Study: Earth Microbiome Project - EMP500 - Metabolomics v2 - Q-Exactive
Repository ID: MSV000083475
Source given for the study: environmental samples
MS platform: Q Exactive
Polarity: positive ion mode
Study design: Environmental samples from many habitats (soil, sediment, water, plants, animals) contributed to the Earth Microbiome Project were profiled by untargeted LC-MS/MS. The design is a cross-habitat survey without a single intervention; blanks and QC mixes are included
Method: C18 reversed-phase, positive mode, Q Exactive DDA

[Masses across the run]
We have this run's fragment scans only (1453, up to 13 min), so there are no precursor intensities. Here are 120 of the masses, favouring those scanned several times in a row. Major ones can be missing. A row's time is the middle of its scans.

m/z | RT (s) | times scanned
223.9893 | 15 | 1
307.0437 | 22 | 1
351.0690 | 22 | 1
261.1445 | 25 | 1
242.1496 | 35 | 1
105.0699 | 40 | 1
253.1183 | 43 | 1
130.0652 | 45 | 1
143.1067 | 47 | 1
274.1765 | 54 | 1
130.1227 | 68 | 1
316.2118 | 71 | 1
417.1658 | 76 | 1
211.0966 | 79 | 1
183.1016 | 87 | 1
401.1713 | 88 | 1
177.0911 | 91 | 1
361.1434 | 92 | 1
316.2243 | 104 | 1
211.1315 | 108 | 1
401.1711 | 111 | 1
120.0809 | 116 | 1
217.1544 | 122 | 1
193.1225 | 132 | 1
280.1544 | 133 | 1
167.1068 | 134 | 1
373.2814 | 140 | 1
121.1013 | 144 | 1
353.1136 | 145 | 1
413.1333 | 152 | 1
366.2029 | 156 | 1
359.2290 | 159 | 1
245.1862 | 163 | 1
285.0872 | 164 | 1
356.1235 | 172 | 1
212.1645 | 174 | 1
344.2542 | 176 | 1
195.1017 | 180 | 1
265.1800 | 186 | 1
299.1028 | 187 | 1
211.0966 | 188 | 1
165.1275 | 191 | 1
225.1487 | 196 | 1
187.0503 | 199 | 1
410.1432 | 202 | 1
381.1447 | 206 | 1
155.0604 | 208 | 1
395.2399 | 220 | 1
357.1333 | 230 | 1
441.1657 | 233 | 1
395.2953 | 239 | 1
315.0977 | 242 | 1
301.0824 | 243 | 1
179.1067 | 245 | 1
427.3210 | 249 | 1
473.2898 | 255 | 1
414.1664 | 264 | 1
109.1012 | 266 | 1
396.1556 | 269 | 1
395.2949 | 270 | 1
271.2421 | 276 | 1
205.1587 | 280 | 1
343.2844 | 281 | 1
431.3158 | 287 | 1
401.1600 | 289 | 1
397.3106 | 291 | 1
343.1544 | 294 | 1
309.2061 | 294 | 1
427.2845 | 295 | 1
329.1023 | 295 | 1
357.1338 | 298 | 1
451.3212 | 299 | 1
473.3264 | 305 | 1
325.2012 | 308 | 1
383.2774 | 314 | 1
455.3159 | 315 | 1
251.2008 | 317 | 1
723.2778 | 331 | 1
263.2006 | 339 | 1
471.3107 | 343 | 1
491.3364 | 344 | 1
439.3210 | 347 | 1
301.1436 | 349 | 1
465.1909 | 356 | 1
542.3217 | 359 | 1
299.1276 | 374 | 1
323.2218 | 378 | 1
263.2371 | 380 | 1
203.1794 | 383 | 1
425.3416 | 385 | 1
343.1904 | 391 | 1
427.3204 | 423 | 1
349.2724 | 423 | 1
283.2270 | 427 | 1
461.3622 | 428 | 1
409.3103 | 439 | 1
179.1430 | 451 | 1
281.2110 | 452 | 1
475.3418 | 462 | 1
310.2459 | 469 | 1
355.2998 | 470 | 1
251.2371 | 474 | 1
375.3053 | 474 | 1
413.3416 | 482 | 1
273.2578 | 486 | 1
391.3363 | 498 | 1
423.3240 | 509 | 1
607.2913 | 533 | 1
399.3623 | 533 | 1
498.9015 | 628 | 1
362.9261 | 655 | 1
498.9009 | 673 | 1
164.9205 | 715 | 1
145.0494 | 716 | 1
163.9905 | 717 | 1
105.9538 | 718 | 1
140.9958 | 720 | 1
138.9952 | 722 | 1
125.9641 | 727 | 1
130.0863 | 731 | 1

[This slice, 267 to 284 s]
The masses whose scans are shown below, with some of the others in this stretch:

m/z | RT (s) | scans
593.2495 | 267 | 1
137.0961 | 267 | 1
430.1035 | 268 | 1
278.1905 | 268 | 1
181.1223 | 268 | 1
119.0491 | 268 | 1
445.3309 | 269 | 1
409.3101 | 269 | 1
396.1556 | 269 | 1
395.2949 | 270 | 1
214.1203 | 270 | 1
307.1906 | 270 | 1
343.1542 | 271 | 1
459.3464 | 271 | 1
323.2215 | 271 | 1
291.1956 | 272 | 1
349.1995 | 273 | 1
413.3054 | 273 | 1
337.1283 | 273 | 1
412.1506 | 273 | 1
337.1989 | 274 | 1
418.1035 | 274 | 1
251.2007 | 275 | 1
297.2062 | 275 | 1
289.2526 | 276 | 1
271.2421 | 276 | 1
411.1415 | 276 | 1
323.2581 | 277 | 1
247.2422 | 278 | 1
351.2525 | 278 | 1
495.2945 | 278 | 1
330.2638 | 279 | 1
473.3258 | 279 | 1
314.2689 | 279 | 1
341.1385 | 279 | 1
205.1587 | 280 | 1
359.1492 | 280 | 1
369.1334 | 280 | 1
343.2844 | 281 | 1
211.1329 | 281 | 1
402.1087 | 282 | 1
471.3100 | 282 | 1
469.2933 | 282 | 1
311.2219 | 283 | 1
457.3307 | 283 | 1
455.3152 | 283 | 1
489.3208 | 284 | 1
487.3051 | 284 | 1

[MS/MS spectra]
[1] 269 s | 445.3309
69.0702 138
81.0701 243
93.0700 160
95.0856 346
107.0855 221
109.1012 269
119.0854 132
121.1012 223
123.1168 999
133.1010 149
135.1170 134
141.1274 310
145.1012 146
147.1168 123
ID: Ion formula probably C28H45O4+.
Assigned peaks: 69.0702 C5H9+; 81.0701 C6H9+; 93.0700 C7H9+; 95.0856 C7H11+; 107.0855 C8H11+; 109.1012 C8H13+; 119.0854 C9H11+; 123.1168 C9H15+; 141.1274 C9H17O+
Structure candidates for C28H44O4 [M+H]+, most likely first: C=C(CCC(C)(O)C1C(=O)CC2C3CC=C4C(O)C(O)CCC4(C)C3CCC21C)C(C)C, p=0.13; C=C(CCC(C)(O)C1CCC2C3CC=C4CC(O)CCC4(C)C3CCC21C)C(C)C(=O)O, p=0.05; not listed, p=0.82

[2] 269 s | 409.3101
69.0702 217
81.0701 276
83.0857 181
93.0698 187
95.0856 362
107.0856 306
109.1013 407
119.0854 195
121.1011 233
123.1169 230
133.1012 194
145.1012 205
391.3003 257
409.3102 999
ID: The ion is C28H41O2+.
Assigned peaks: 69.0702 C5H9+; 81.0701 C6H9+; 83.0857 C6H11+; 93.0698 C7H9+; 95.0856 C7H11+; 107.0856 C8H11+; 109.1013 C8H13+; 119.0854 C9H11+; 123.1169 C9H15+; 391.3003 C28H39O+ (loss of H2O); 409.3102 precursor

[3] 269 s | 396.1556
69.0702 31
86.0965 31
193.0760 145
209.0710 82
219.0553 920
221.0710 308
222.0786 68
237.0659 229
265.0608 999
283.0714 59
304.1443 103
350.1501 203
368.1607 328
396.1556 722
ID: Likely formula C21H21N3O5 ([M+H]+, ion C21H22N3O5+).
Assigned peaks: 193.0760 C13H9N2+; 209.0710 C13H9N2O+; 221.0710 C14H9N2O+; 237.0659 C14H9N2O2+; 265.0608 C15H9N2O3+; 283.0714 C15H11N2O4+; 304.1443 C19H18N3O+ (loss of C2H4O4); 350.1501 C20H20N3O3+ (loss of CH2O2); 368.1607 C20H22N3O4+ (loss of CO); 396.1556 precursor

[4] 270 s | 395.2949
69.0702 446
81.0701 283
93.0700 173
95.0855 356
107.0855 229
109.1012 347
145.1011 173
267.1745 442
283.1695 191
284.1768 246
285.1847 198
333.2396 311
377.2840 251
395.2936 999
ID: The ion is C27H39O2+. Likely class: Steroids and steroid derivatives.
Assigned peaks: 69.0702 C5H9+; 81.0701 C6H9+; 93.0700 C7H9+; 95.0855 C7H11+; 107.0855 C8H11+; 109.1012 C8H13+; 267.1745 C19H23O+; 283.1695 C19H23O2+; 284.1768 C19H24O2+•; 285.1847 C19H25O2+; 377.2840 C27H37O+ (loss of H2O); 395.2936 precursor

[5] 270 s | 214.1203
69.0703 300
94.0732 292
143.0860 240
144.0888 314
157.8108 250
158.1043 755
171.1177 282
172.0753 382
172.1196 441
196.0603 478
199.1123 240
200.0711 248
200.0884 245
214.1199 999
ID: The ion is C12H17NNaO+. This ion alone may not settle the call.

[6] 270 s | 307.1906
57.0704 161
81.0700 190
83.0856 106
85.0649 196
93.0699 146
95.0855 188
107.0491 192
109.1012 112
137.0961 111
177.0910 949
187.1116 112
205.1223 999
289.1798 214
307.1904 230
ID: The ion is C18H27O4+.
Assigned peaks: 57.0704 C4H9+; 81.0700 C6H9+; 83.0856 C6H11+; 85.0649 C5H9O+; 93.0699 C7H9+; 95.0855 C7H11+; 107.0491 C7H7O+; 109.1012 C8H13+; 137.0961 C9H13O+; 177.0910 C11H13O2+; 187.1116 C13H15O+; 205.1223 C13H17O2+; 289.1798 C18H25O3+ (loss of H2O); 307.1904 precursor

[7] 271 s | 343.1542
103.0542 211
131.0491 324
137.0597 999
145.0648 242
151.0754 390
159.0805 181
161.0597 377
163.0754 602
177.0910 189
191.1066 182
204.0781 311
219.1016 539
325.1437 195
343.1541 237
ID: The ion is C20H23O5+.
Assigned peaks: 103.0542 C8H7+; 131.0491 C9H7O+; 137.0597 C8H9O2+; 145.0648 C10H9O+; 151.0754 C9H11O2+; 159.0805 C11H11O+; 161.0597 C10H9O2+; 163.0754 C10H11O2+; 177.0910 C11H13O2+; 191.1066 C12H15O2+; 204.0781 C12H12O3+•; 219.1016 C13H15O3+; 325.1437 C20H21O4+ (loss of H2O); 343.1541 precursor

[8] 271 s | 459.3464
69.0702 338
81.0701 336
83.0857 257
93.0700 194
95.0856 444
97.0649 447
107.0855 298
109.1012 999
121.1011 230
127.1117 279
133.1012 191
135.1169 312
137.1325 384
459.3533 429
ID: The ion is C29H47O4+.
Assigned peaks: 69.0702 C5H9+; 81.0701 C6H9+; 83.0857 C6H11+; 93.0700 C7H9+; 95.0856 C7H11+; 97.0649 C6H9O+; 107.0855 C8H11+; 109.1012 C8H13+; 127.1117 C8H15O+; 137.1325 C10H17+

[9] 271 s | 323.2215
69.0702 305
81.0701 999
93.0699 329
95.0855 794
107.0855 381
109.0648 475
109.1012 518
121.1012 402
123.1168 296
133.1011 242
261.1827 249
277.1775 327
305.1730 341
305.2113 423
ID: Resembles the [M+H-H2O]+ spectrum of FA 18:3;O2 (m/z 293.2111); the precursor differs by +CH2O. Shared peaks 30, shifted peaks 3. Ion formula C19H31O4+. The formula is firmer than the structure.
Assigned peaks: 69.0702 C5H9+; 81.0701 C6H9+; 93.0699 C7H9+; 95.0855 C7H11+; 107.0855 C8H11+; 109.0648 C7H9O+; 109.1012 C8H13+; 123.1168 C9H15+; 305.2113 C19H29O3+ (loss of H2O)

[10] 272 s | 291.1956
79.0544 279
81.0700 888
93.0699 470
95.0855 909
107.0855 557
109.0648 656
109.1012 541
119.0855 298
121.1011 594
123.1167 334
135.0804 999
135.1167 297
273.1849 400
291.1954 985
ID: The ion is C18H27O3+.
Assigned peaks: 79.0544 C6H7+; 81.0700 C6H9+; 93.0699 C7H9+; 95.0855 C7H11+; 107.0855 C8H11+; 109.0648 C7H9O+; 109.1012 C8H13+; 119.0855 C9H11+; 123.1167 C9H15+; 135.0804 C9H11O+; 273.1849 C18H25O2+ (loss of H2O); 291.1954 precursor

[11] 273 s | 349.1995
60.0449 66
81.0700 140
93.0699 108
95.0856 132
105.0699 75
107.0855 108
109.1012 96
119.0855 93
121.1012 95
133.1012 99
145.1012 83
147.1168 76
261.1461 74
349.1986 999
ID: Ion formula probably C18H30NaO5+. The call may need more than this one scan.
Assigned peaks: 81.0700 C6H9+; 93.0699 C7H9+; 95.0856 C7H11+; 105.0699 C8H9+; 107.0855 C8H11+; 109.1012 C8H13+; 119.0855 C9H11+; 261.1461 C14H22NaO3+ (loss of C4H8O2); 349.1986 precursor

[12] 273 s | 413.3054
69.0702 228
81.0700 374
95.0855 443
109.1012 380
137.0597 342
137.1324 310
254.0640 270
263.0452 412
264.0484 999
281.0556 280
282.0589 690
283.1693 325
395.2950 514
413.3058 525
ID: The ion is C27H41O3+.
Assigned peaks: 69.0702 C5H9+; 81.0700 C6H9+; 95.0855 C7H11+; 109.1012 C8H13+; 137.0597 C8H9O2+; 137.1324 C10H17+; 283.1693 C19H23O2+; 395.2950 C27H39O2+ (loss of H2O); 413.3058 precursor
Structure candidates for C27H40O3 [M+H]+, most likely first: Calcipotriol, C=C1C(=CC=C2CCCC3(C)C2CCC3C(C)C=CC(O)C2CC2)CC(O)CC1O, p=0.34; C=C1C(=CC=C2CCCC3(C)C(C(C)CC=CC(C)(C)O)=CCC23)CC(O)CC1O, p=0.10; not listed, p=0.56

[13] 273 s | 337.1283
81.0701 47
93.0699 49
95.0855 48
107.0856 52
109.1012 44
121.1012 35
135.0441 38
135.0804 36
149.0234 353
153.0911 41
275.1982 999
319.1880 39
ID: Ion formula probably C17H21O7+. Some main peaks are unassigned, so the spectrum may be mixed.

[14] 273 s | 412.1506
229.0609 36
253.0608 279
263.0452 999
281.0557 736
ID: The ion is C21H22N3O6+.
Assigned peaks: 253.0608 C14H9N2O3+; 281.0557 C15H9N2O4+
Structure candidates for C21H21N3O6 [M+H]+, most likely first: CCOC(=O)c1c[nH]c2c(=O)[nH]c3ccc(C=CC(=O)NCCC(=O)OC)cc3c12, p=0.09; CCOC(=O)c1c[nH]c2c(=O)[nH]c3ccc(C=CC(=O)N(CC)C(=O)OC)cc3c12, p=0.03; not listed, p=0.88

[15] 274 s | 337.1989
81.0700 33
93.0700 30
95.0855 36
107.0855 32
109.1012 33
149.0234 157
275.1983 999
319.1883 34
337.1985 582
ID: Likely formula C17H30O5 ([M+Na]+, ion C17H30NaO5+).
Assigned peaks: 275.1983 C16H28NaO2+ (loss of CH2O3); 337.1985 precursor

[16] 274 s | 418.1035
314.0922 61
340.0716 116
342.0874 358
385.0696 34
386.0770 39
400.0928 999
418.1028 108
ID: Likely formula C22H15N3O6 ([M+H]+, ion C22H16N3O6+).
Assigned peaks: 314.0922 C19H12N3O2+; 342.0874 C20H12N3O3+ (loss of C2H4O3); 400.0928 C22H14N3O5+ (loss of H2O); 418.1028 precursor

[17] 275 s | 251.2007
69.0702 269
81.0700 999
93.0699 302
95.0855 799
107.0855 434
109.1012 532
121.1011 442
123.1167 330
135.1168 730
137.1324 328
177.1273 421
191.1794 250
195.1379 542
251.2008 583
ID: The ion is C16H27O2+. Likely class: Fatty Acyls.
Assigned peaks: 69.0702 C5H9+; 81.0700 C6H9+; 93.0699 C7H9+; 95.0855 C7H11+; 107.0855 C8H11+; 109.1012 C8H13+; 123.1167 C9H15+; 137.1324 C10H17+; 177.1273 C12H17O+ (loss of C4H10O); 191.1794 C14H23+ (loss of C2H4O2); 195.1379 C12H19O2+ (loss of C4H8); 251.2008 precursor

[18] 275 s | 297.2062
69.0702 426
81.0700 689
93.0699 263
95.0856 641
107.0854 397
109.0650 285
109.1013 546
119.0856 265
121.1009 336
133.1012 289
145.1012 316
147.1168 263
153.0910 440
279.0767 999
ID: The ion is C17H29O4+.
Assigned peaks: 69.0702 C5H9+; 81.0700 C6H9+; 93.0699 C7H9+; 95.0856 C7H11+; 107.0854 C8H11+; 109.0650 C7H9O+; 109.1013 C8H13+; 119.0856 C9H11+; 153.0910 C9H13O2+

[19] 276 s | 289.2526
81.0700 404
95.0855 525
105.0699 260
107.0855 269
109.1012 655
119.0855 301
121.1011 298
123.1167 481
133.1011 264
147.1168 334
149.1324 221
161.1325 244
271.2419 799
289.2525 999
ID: The ion is C20H33O+.
Assigned peaks: 81.0700 C6H9+; 95.0855 C7H11+; 105.0699 C8H9+; 107.0855 C8H11+; 109.1012 C8H13+; 119.0855 C9H11+; 123.1167 C9H15+; 149.1324 C11H17+; 161.1325 C12H17+; 271.2419 C20H31+ (loss of H2O); 289.2525 precursor

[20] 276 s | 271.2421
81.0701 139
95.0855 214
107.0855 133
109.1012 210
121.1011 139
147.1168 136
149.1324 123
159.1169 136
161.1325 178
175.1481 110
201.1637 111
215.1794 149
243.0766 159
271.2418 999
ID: The ion is C20H31+.
Assigned peaks: 81.0701 C6H9+; 95.0855 C7H11+; 107.0855 C8H11+; 109.1012 C8H13+; 149.1324 C11H17+; 159.1169 C12H15+; 161.1325 C12H17+; 175.1481 C13H19+ (loss of C7H12); 201.1637 C15H21+ (loss of C5H10); 215.1794 C16H23+ (loss of C4H8); 271.2418 precursor

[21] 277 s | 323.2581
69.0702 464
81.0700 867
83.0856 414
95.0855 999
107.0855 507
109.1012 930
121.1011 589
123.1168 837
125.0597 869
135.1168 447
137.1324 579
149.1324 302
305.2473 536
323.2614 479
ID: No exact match. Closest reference: FA 18:1 ([M+H-H2O]+ 265.2526), shifted by +58.0055 (+C2H2O2). (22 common, 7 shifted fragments) That gives C20H35O3+. The formula is firmer than the structure.
Assigned peaks: 69.0702 C5H9+; 81.0700 C6H9+; 83.0856 C6H11+; 95.0855 C7H11+; 107.0855 C8H11+; 109.1012 C8H13+; 123.1168 C9H15+; 125.0597 C7H9O2+; 137.1324 C10H17+; 149.1324 C11H17+; 305.2473 C20H33O2+ (loss of H2O); 323.2614 precursor

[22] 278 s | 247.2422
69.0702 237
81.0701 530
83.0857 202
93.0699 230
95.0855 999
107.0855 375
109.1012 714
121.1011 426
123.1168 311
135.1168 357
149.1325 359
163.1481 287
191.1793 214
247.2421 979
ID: The ion is C18H31+.
Assigned peaks: 69.0702 C5H9+; 81.0701 C6H9+; 83.0857 C6H11+; 93.0699 C7H9+; 95.0855 C7H11+; 107.0855 C8H11+; 109.1012 C8H13+; 123.1168 C9H15+; 149.1325 C11H17+ (loss of C7H14); 163.1481 C12H19+ (loss of C6H12); 191.1793 C14H23+ (loss of C4H8); 247.2421 precursor

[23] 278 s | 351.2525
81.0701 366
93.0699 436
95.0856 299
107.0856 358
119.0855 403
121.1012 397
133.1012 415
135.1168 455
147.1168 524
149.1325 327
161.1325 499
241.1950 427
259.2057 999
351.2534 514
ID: The ion is C21H35O4+.
Assigned peaks: 81.0701 C6H9+; 93.0699 C7H9+; 95.0856 C7H11+; 107.0856 C8H11+; 119.0855 C9H11+; 149.1325 C11H17+; 161.1325 C12H17+; 241.1950 C18H25+; 259.2057 C18H27O+ (loss of C3H8O3); 351.2534 precursor

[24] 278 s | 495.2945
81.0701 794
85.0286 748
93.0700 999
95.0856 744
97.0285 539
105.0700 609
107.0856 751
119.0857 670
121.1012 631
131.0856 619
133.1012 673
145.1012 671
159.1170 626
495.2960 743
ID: The ion is C27H43O8+.
Assigned peaks: 81.0701 C6H9+; 85.0286 C4H5O2+; 93.0700 C7H9+; 95.0856 C7H11+; 97.0285 C5H5O2+; 105.0700 C8H9+; 107.0856 C8H11+; 119.0857 C9H11+; 131.0856 C10H11+; 159.1170 C12H15+; 495.2960 precursor

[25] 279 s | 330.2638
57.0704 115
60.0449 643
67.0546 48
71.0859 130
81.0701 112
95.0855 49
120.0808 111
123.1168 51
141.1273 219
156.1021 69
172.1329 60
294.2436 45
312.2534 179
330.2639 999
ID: Likely formula C18H35NO4 ([M+H]+, ion C18H36NO4+).
Assigned peaks: 57.0704 C4H9+; 60.0449 C2H6NO+; 67.0546 C5H7+; 71.0859 C5H11+; 81.0701 C6H9+; 95.0855 C7H11+; 120.0808 C8H10N+; 123.1168 C9H15+; 141.1273 C9H17O+; 156.1021 C8H14NO2+; 172.1329 C9H18NO2+; 294.2436 C18H32NO2+ (loss of 2 H2O); 312.2534 C18H34NO3+ (loss of H2O); 330.2639 precursor

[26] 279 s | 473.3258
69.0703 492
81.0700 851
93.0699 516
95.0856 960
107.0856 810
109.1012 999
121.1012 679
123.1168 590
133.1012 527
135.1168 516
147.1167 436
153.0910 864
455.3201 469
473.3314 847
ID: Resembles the [M+H-H2O]+ spectrum of alisol A 24-acetate (CC(=O)OC(C(O)CC(C)C1=C2CC(O)C3C4(C)CCC(=O)C(C)(C)C4CCC3(C)C2(C)CC1)C(C)(C)O, m/z 515.3731); the precursor differs by -C3H6. 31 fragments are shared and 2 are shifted. That gives C29H45O5+. The formula is firmer than the structure.
Assigned peaks: 69.0703 C5H9+; 81.0700 C6H9+; 93.0699 C7H9+; 95.0856 C7H11+; 107.0856 C8H11+; 109.1012 C8H13+; 123.1168 C9H15+; 473.3314 precursor

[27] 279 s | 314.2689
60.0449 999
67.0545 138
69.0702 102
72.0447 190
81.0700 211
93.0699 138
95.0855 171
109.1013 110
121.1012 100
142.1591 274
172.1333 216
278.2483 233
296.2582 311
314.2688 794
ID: The ion is C18H36NO3+.
Assigned peaks: 60.0449 C2H6NO+; 67.0545 C5H7+; 69.0702 C5H9+; 72.0447 C3H6NO+; 81.0700 C6H9+; 93.0699 C7H9+; 95.0855 C7H11+; 109.1013 C8H13+; 142.1591 C9H20N+; 172.1333 C9H18NO2+; 278.2483 C18H32NO+ (loss of 2 H2O); 296.2582 C18H34NO2+ (loss of H2O); 314.2688 precursor

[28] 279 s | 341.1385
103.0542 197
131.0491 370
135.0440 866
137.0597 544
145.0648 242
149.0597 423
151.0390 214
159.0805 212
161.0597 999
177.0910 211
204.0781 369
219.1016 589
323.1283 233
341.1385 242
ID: The ion is C20H21O5+.
Assigned peaks: 103.0542 C8H7+; 131.0491 C9H7O+; 135.0440 C8H7O2+; 137.0597 C8H9O2+; 145.0648 C10H9O+; 149.0597 C9H9O2+; 151.0390 C8H7O3+; 159.0805 C11H11O+; 161.0597 C10H9O2+; 177.0910 C11H13O2+; 204.0781 C12H12O3+•; 219.1016 C13H15O3+; 323.1283 C20H19O4+ (loss of H2O); 341.1385 precursor

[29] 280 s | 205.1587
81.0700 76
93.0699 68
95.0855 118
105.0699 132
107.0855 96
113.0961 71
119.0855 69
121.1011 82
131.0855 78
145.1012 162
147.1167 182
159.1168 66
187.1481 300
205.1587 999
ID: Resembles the [M+H-2H2O]+ spectrum of 5-hydroxyculmorin (CC1(C)C(O)CCC2(C)C3C(O)CC2(C)C(O)C31, m/z 219.1743); the precursor differs by -CH2. 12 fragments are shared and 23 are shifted. Ion formula C14H21O+. Treat the relationship as a lead only.
Assigned peaks: 81.0700 C6H9+; 93.0699 C7H9+; 95.0855 C7H11+; 105.0699 C8H9+; 107.0855 C8H11+ (loss of C6H10O); 119.0855 C9H11+ (loss of C5H10O); 131.0855 C10H11+ (loss of C4H10O); 159.1168 C12H15+ (loss of C2H6O); 187.1481 C14H19+ (loss of H2O); 205.1587 precursor

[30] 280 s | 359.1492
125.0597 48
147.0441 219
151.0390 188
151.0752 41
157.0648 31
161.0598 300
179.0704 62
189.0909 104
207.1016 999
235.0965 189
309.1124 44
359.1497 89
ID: Tentatively COc1cc(C(=O)C(C)C(C)C(=O)c2ccc(O)c(OC)c2)ccc1O or a related isomer (C20H22O6, [M+H]+).
Assigned peaks: 125.0597 C7H9O2+; 147.0441 C9H7O2+; 151.0390 C8H7O3+; 151.0752 C9H11O2+; 161.0598 C10H9O2+; 179.0704 C10H11O3+; 189.0909 C12H13O2+; 207.1016 C12H15O3+; 235.0965 C13H15O4+; 309.1124 C19H17O4+; 359.1497 precursor
Structure candidates for C20H22O6 [M+H]+, most likely first: COc1cc(C(=O)C(C)C(C)C(=O)c2ccc(O)c(OC)c2)ccc1O, p=0.31; COc1cc(C(=O)C2COC(c3ccc(O)c(OC)c3)C2C)ccc1O, p=0.03; not listed, p=0.66

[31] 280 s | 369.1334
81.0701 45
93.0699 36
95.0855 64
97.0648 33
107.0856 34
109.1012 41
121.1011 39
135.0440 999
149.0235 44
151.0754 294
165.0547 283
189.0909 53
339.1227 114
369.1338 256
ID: The ion is C21H21O6+.
Assigned peaks: 81.0701 C6H9+; 95.0855 C7H11+; 109.1012 C8H13+; 135.0440 C8H7O2+; 149.0235 C8H5O3+; 151.0754 C9H11O2+; 165.0547 C9H9O3+; 189.0909 C12H13O2+; 339.1227 C20H19O5+ (loss of CH2O); 369.1338 precursor

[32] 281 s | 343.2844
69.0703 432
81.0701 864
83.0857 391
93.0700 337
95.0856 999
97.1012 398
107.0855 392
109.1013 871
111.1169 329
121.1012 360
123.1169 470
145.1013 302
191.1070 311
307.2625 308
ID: Likely formula C20H38O4 ([M+H]+, ion C20H39O4+).
Assigned peaks: 69.0703 C5H9+; 81.0701 C6H9+; 83.0857 C6H11+; 93.0700 C7H9+; 95.0856 C7H11+; 97.1012 C7H13+; 107.0855 C8H11+; 109.1013 C8H13+; 111.1169 C8H15+; 123.1169 C9H15+; 307.2625 C20H35O2+ (loss of 2 H2O)

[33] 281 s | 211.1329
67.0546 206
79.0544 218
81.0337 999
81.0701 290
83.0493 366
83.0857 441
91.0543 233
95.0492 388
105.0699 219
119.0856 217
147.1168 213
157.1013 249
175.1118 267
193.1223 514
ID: The ion is C12H19O3+.
Assigned peaks: 67.0546 C5H7+; 79.0544 C6H7+; 81.0337 C5H5O+; 81.0701 C6H9+; 83.0493 C5H7O+; 83.0857 C6H11+; 91.0543 C7H7+; 95.0492 C6H7O+; 105.0699 C8H9+; 119.0856 C9H11+ (loss of C3H8O3); 157.1013 C12H13+ (loss of 3 H2O); 175.1118 C12H15O+ (loss of 2 H2O); 193.1223 C12H17O2+ (loss of H2O)

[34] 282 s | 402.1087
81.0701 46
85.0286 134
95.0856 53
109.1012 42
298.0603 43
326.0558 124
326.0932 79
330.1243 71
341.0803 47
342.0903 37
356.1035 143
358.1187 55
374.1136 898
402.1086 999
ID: Likely formula C22H15N3O5 ([M+H]+, ion C22H16N3O5+).
Assigned peaks: 85.0286 C4H5O2+; 326.0932 C20H12N3O2+ (loss of C2H4O3); 330.1243 C20H16N3O2+ (loss of C2O3); 356.1035 C21H14N3O3+ (loss of CH2O2); 358.1187 C21H16N3O3+ (loss of CO2); 374.1136 C21H16N3O4+ (loss of CO); 402.1086 precursor

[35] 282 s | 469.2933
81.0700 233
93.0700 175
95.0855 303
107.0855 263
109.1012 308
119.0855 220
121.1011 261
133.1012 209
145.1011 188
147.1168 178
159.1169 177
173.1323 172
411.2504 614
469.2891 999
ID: By mass alone: 173.1323 C13H17+, 159.1169 C12H15+, 119.0855 C9H11+, 109.1012 C8H13+, 107.0855 C8H11+, 95.0855 C7H11+, 93.0700 C7H9+, 81.0700 C6H9+.

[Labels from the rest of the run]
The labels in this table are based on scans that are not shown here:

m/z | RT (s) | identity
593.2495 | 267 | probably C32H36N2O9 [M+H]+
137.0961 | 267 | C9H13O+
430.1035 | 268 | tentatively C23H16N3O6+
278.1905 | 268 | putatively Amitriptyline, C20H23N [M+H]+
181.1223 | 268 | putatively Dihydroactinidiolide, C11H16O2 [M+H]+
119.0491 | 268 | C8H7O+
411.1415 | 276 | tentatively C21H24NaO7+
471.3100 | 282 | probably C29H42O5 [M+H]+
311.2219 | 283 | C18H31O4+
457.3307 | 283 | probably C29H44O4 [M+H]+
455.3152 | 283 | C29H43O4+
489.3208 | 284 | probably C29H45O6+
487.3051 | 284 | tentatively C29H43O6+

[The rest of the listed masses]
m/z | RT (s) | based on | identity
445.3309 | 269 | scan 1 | tentatively C28H45O4+
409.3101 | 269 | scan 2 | C28H41O2+
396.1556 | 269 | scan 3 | probably C21H21N3O5 [M+H]+
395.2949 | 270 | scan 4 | C27H39O2+
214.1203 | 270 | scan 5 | probably C12H17NNaO+
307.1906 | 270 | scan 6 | C18H27O4+
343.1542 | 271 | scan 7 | C20H23O5+
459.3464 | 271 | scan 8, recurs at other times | C29H47O4+ (perhaps background, or a peak's tail)
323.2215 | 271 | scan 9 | C19H31O4+
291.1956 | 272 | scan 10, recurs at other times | C18H27O3+ (perhaps background, or a peak's tail)
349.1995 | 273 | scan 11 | tentatively C18H30NaO5+
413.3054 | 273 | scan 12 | C27H41O3+
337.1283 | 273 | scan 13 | tentatively C17H21O7+ (the spectrum may be mixed)
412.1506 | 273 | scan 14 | C21H22N3O6+
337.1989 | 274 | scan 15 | probably C17H30O5 [M+Na]+
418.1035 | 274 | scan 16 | probably C22H15N3O6 [M+H]+
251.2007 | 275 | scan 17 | C16H27O2+
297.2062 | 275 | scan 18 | C17H29O4+
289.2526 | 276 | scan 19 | C20H33O+
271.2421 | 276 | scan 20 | C20H31+
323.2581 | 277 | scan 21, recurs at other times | C20H35O3+ (perhaps background, or a peak's tail)
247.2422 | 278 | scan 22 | C18H31+
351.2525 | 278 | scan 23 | C21H35O4+
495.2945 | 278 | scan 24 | C27H43O8+
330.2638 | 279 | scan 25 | probably C18H35NO4 [M+H]+
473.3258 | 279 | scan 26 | C29H45O5+
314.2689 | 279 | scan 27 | C18H36NO3+
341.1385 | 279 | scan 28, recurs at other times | C20H21O5+ (perhaps background, or a peak's tail)
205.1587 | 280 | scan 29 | C14H21O+
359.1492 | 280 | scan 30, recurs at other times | tentatively COc1cc(C(=O)C(C)C(C)C(=O)c2ccc(O)c(OC)c2)ccc1O or an isomer, C20H22O6 [M+H]+ (perhaps background, or a peak's tail)
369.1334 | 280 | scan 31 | C21H21O6+
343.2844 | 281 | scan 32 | probably C20H38O4 [M+H]+
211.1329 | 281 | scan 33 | C12H19O3+
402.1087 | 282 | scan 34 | probably C22H15N3O5 [M+H]+
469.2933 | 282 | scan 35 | unknown